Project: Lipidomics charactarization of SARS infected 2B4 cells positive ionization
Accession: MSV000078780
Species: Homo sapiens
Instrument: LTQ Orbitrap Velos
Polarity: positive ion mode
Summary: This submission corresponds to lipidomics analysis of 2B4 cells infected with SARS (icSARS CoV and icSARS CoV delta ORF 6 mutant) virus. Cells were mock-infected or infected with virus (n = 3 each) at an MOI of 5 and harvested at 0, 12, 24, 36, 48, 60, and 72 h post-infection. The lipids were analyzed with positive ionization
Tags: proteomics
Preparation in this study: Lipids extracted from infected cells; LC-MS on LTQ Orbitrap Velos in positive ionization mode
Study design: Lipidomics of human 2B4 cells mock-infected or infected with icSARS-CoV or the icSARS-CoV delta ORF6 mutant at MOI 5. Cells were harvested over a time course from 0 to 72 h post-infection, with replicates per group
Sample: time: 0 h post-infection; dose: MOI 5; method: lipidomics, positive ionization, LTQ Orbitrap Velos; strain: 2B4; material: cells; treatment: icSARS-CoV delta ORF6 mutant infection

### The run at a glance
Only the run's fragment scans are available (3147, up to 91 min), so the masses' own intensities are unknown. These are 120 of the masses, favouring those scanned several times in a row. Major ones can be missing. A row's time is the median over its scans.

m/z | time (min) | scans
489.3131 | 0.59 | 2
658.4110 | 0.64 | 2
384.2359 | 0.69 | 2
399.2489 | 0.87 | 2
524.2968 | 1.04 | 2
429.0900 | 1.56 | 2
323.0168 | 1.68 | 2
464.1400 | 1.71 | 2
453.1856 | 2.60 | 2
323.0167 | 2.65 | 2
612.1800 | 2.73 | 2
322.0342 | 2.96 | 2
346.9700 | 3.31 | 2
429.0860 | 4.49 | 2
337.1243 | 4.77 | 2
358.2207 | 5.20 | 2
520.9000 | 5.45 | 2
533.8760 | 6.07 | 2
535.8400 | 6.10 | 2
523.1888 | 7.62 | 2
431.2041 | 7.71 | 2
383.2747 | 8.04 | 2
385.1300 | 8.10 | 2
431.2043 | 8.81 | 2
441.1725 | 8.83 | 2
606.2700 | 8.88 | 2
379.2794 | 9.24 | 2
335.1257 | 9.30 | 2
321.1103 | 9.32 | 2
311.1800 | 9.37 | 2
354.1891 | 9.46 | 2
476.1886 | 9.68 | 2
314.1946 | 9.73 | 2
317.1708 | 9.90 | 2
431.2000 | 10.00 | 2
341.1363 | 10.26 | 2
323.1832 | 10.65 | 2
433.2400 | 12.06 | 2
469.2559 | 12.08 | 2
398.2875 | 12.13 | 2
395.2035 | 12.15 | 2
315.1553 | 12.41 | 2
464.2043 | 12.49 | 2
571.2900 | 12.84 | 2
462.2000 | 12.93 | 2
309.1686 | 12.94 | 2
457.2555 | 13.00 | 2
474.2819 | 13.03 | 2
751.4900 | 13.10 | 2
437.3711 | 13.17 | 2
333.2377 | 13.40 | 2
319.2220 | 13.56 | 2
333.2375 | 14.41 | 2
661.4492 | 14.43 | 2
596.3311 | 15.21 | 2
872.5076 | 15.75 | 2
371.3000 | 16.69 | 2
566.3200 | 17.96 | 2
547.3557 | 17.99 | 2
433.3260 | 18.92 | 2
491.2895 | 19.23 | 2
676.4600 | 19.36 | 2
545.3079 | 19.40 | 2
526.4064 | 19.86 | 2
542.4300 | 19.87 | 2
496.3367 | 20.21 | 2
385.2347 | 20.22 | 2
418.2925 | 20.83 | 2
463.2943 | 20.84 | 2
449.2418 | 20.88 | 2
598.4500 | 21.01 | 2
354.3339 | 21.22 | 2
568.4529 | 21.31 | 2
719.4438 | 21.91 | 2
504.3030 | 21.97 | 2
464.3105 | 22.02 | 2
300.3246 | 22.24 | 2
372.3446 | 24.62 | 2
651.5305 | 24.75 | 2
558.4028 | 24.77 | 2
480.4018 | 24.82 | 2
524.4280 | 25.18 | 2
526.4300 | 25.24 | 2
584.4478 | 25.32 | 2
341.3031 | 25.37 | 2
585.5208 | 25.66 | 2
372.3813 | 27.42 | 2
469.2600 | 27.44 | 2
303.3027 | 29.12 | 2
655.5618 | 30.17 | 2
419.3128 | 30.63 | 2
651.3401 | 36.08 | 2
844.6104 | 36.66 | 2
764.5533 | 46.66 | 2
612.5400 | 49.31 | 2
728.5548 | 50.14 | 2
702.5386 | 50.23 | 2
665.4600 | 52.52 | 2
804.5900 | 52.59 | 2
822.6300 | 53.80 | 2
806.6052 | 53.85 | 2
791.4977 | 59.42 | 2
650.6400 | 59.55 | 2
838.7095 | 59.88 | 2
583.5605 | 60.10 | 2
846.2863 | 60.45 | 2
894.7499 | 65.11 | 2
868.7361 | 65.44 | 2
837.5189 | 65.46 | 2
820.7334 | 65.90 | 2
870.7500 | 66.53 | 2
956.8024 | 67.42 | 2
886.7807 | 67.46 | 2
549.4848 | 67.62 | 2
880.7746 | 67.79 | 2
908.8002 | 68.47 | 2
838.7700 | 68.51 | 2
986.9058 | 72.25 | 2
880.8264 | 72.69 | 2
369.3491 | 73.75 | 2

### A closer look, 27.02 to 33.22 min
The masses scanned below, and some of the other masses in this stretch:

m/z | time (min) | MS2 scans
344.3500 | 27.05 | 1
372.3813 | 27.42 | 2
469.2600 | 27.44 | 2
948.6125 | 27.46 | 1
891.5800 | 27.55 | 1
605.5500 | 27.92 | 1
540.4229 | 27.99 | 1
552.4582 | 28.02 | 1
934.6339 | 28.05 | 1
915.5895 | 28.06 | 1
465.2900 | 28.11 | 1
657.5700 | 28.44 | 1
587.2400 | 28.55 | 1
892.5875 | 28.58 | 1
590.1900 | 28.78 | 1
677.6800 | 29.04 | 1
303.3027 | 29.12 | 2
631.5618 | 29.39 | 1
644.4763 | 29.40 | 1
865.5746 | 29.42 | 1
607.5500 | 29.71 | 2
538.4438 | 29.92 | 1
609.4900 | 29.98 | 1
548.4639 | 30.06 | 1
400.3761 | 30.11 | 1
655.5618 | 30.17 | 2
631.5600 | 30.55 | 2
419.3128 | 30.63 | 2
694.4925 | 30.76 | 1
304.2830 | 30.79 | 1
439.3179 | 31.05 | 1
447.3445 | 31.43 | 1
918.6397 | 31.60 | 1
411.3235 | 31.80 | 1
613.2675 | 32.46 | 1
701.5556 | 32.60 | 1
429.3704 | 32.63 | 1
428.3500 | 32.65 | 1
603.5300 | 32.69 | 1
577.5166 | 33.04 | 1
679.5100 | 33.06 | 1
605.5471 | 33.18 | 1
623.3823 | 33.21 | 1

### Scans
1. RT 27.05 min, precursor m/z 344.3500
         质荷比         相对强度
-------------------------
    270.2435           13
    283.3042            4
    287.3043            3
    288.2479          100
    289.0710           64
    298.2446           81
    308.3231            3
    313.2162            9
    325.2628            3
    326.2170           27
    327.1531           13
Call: Ion formula probably C21H46NO2+.

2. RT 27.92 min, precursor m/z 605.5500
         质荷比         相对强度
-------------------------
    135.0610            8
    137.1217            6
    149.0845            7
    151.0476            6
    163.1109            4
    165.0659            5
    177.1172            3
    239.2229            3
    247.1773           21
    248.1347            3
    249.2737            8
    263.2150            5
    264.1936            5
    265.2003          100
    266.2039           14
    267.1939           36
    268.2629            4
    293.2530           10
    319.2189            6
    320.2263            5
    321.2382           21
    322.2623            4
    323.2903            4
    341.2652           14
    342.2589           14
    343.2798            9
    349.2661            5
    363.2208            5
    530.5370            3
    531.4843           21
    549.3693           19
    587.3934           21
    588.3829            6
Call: Ion formula probably C39H73O4+. A better scan would help confirm this.

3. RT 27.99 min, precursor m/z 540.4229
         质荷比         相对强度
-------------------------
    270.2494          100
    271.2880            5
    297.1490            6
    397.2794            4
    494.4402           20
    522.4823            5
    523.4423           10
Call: Ion formula probably C31H58NO6+. A better scan would help confirm this. Some main peaks are unassigned, so the spectrum may be mixed.

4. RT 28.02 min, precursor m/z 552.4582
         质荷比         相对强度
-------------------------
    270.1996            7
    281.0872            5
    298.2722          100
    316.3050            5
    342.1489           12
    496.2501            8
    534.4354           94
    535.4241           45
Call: Ion formula probably C33H62NO5+. A better scan would help confirm this.

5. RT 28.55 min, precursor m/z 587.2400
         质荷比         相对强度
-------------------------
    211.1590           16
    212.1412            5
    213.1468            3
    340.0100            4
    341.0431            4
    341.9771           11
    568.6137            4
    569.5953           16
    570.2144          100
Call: Losses from the precursor: NH3 to 570.2144. Tentative formulas, best first: C30H37ClFN4O5+ 0.13; C29H37FN4O6P+ 0.10.

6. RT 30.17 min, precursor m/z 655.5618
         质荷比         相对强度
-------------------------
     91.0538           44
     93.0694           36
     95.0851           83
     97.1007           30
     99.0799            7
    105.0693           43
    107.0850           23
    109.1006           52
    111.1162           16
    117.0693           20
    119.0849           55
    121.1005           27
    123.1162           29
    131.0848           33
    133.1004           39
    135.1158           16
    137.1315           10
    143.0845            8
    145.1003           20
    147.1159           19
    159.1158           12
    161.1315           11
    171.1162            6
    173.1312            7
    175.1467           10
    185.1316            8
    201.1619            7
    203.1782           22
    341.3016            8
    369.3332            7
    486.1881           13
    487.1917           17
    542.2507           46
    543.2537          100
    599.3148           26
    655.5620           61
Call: Composition C43H75O4+; not identified further. Likely class: Glycerolipids.
Annotated peaks:
- 655.5620 = C43H75O4+ precursor
- 369.3332 = C23H45O3+
- 203.1782 = C15H23+
- 201.1619 = C15H21+
- 185.1316 = C14H17+
- 175.1467 = C13H19+
- 173.1312 = C13H17+
- 171.1162 = C13H15+
- 161.1315 = C12H17+
- 159.1158 = C12H15+
- 147.1159 = C11H15+
- 145.1003 = C11H13+
- 143.0845 = C11H11+
- 137.1315 = C10H17+
- 135.1158 = C10H15+
- 133.1004 = C10H13+
- 131.0848 = C10H11+
- 123.1162 = C9H15+
- 121.1005 = C9H13+
- 119.0849 = C9H11+
- 117.0693 = C9H9+
- 111.1162 = C8H15+
- 109.1006 = C8H13+
- 107.0850 = C8H11+
- 105.0693 = C8H9+
- 99.0799 = C6H11O+
- 97.1007 = C7H13+
- 95.0851 = C7H11+
- 93.0694 = C7H9+
- 91.0538 = C7H7+

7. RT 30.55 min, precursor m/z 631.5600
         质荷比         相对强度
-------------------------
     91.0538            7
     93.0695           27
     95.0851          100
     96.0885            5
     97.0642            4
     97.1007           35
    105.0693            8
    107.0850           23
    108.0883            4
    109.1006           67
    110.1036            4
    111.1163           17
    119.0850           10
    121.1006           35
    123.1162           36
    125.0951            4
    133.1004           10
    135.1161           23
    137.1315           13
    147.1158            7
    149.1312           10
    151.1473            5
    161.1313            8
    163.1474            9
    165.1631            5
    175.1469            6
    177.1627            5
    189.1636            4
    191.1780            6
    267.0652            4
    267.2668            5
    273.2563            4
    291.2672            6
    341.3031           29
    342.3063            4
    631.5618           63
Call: C41H75O4+; most likely C41H76O5 as [M+H-H2O]+. No structure assigned. Likely class: Glycerolipids.
Annotated peaks:
- 631.5618 = C41H75O4+ precursor
- 341.3031 = C21H41O3+
- 291.2672 = C20H35O+
- 273.2563 = C20H33+
- 267.2668 = C18H35O+
- 191.1780 = C14H23+
- 189.1636 = C14H21+
- 177.1627 = C13H21+
- 175.1469 = C13H19+
- 165.1631 = C12H21+
- 163.1474 = C12H19+
- 161.1313 = C12H17+
- 151.1473 = C11H19+
- 149.1312 = C11H17+
- 147.1158 = C11H15+
- 137.1315 = C10H17+
- 135.1161 = C10H15+
- 133.1004 = C10H13+
- 123.1162 = C9H15+
- 121.1006 = C9H13+
- 119.0850 = C9H11+
- 111.1163 = C8H15+
- 109.1006 = C8H13+
- 107.0850 = C8H11+
- 105.0693 = C8H9+
- 97.1007 = C7H13+
- 97.0642 = C6H9O+
- 95.0851 = C7H11+
- 93.0695 = C7H9+
- 91.0538 = C7H7+

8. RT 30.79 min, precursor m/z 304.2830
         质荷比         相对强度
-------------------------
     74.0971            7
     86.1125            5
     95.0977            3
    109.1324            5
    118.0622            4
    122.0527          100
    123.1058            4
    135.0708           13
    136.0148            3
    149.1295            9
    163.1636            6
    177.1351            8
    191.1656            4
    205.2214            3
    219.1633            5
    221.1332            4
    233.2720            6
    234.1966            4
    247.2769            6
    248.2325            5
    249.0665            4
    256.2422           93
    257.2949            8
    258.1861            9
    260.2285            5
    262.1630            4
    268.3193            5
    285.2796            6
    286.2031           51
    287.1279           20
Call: Ion formula probably C17H38NO3+.

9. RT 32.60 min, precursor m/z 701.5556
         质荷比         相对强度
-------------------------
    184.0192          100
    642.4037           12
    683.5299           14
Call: Ion formula probably C39H78N2O6P+. A better scan would help confirm this.

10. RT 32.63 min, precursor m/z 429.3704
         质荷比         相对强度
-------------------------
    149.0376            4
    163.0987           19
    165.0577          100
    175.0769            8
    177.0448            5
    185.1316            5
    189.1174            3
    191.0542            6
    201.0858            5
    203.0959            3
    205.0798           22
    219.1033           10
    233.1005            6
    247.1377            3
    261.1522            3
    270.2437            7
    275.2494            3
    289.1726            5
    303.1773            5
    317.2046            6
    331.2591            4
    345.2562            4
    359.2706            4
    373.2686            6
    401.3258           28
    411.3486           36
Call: Ion formula probably C29H49O2+. A better scan would help confirm this. Some main peaks are unassigned, so the spectrum may be mixed.

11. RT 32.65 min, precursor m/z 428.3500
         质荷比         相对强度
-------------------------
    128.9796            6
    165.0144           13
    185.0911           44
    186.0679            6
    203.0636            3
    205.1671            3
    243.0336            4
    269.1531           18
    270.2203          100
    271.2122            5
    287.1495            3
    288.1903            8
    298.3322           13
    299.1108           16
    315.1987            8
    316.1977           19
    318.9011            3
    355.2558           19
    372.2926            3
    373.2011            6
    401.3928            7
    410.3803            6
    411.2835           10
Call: Ion formula probably C28H46NO2+.

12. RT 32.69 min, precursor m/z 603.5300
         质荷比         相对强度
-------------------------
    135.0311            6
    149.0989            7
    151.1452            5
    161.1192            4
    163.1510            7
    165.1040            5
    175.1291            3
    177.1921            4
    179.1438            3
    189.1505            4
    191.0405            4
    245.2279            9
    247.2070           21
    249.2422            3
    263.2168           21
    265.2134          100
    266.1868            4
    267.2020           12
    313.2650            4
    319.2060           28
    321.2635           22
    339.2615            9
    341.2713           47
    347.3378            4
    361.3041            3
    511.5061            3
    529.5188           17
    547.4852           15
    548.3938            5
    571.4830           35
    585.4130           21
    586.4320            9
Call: Ion formula probably C39H71O4+.

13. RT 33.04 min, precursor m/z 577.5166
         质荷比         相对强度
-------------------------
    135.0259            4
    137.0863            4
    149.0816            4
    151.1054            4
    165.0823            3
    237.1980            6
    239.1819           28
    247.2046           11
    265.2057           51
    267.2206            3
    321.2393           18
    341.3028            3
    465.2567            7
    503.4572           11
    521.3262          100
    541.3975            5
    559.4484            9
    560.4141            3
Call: Ion formula probably C37H69O4+. A better scan would help confirm this.

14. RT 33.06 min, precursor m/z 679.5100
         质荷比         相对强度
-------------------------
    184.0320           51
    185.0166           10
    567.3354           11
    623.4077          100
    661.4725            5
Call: Ion formula probably C36H73NO8P+. The selected precursor is its M+1 isotope peak.

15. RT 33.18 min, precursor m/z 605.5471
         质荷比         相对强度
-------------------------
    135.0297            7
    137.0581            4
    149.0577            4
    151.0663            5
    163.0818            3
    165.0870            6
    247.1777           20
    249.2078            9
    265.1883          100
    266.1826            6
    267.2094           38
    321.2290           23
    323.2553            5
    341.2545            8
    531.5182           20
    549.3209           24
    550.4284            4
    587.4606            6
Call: Composition C39H73O4+; not identified further. A better scan would help confirm this.

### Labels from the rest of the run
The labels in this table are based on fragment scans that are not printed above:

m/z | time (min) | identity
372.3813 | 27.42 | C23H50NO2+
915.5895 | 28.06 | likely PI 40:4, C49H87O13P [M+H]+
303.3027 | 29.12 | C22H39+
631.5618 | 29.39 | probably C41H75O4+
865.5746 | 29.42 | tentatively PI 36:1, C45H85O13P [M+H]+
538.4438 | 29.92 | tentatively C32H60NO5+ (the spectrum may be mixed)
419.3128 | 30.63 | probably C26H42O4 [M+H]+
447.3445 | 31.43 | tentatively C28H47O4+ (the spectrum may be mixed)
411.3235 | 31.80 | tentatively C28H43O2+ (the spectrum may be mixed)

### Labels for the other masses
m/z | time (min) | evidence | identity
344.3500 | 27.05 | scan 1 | tentatively C21H46NO2+
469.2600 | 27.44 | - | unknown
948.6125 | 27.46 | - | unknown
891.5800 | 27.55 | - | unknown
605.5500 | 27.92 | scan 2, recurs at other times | tentatively C39H73O4+ (perhaps background, or a peak's tail)
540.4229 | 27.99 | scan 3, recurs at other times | tentatively C31H58NO6+ (the spectrum may be mixed) (perhaps background, or a peak's tail)
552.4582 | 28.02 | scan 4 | tentatively C33H62NO5+
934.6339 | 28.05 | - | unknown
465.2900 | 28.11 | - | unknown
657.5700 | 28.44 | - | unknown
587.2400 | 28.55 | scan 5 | unknown
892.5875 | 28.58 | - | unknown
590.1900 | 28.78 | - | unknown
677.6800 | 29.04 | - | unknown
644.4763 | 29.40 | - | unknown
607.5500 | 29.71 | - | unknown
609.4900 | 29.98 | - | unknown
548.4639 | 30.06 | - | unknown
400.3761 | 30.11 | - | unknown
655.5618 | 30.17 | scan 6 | C43H75O4+
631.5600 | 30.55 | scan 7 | probably C41H76O5 [M+H-H2O]+
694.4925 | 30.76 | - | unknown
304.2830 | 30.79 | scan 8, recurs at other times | tentatively C17H38NO3+ (perhaps background, or a peak's tail)
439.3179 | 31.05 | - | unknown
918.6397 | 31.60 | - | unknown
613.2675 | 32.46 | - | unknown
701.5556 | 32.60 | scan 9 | tentatively C39H78N2O6P+
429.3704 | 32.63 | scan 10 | tentatively C29H49O2+ (the spectrum may be mixed)
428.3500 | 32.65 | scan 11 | tentatively C28H46NO2+
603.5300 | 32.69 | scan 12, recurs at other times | tentatively C39H71O4+ (perhaps background, or a peak's tail)
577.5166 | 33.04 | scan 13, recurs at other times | tentatively C37H69O4+ (perhaps background, or a peak's tail)
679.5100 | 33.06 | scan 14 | perhaps an isotope peak of C36H73NO8P+
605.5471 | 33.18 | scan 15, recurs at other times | probably C39H73O4+ (perhaps background, or a peak's tail)
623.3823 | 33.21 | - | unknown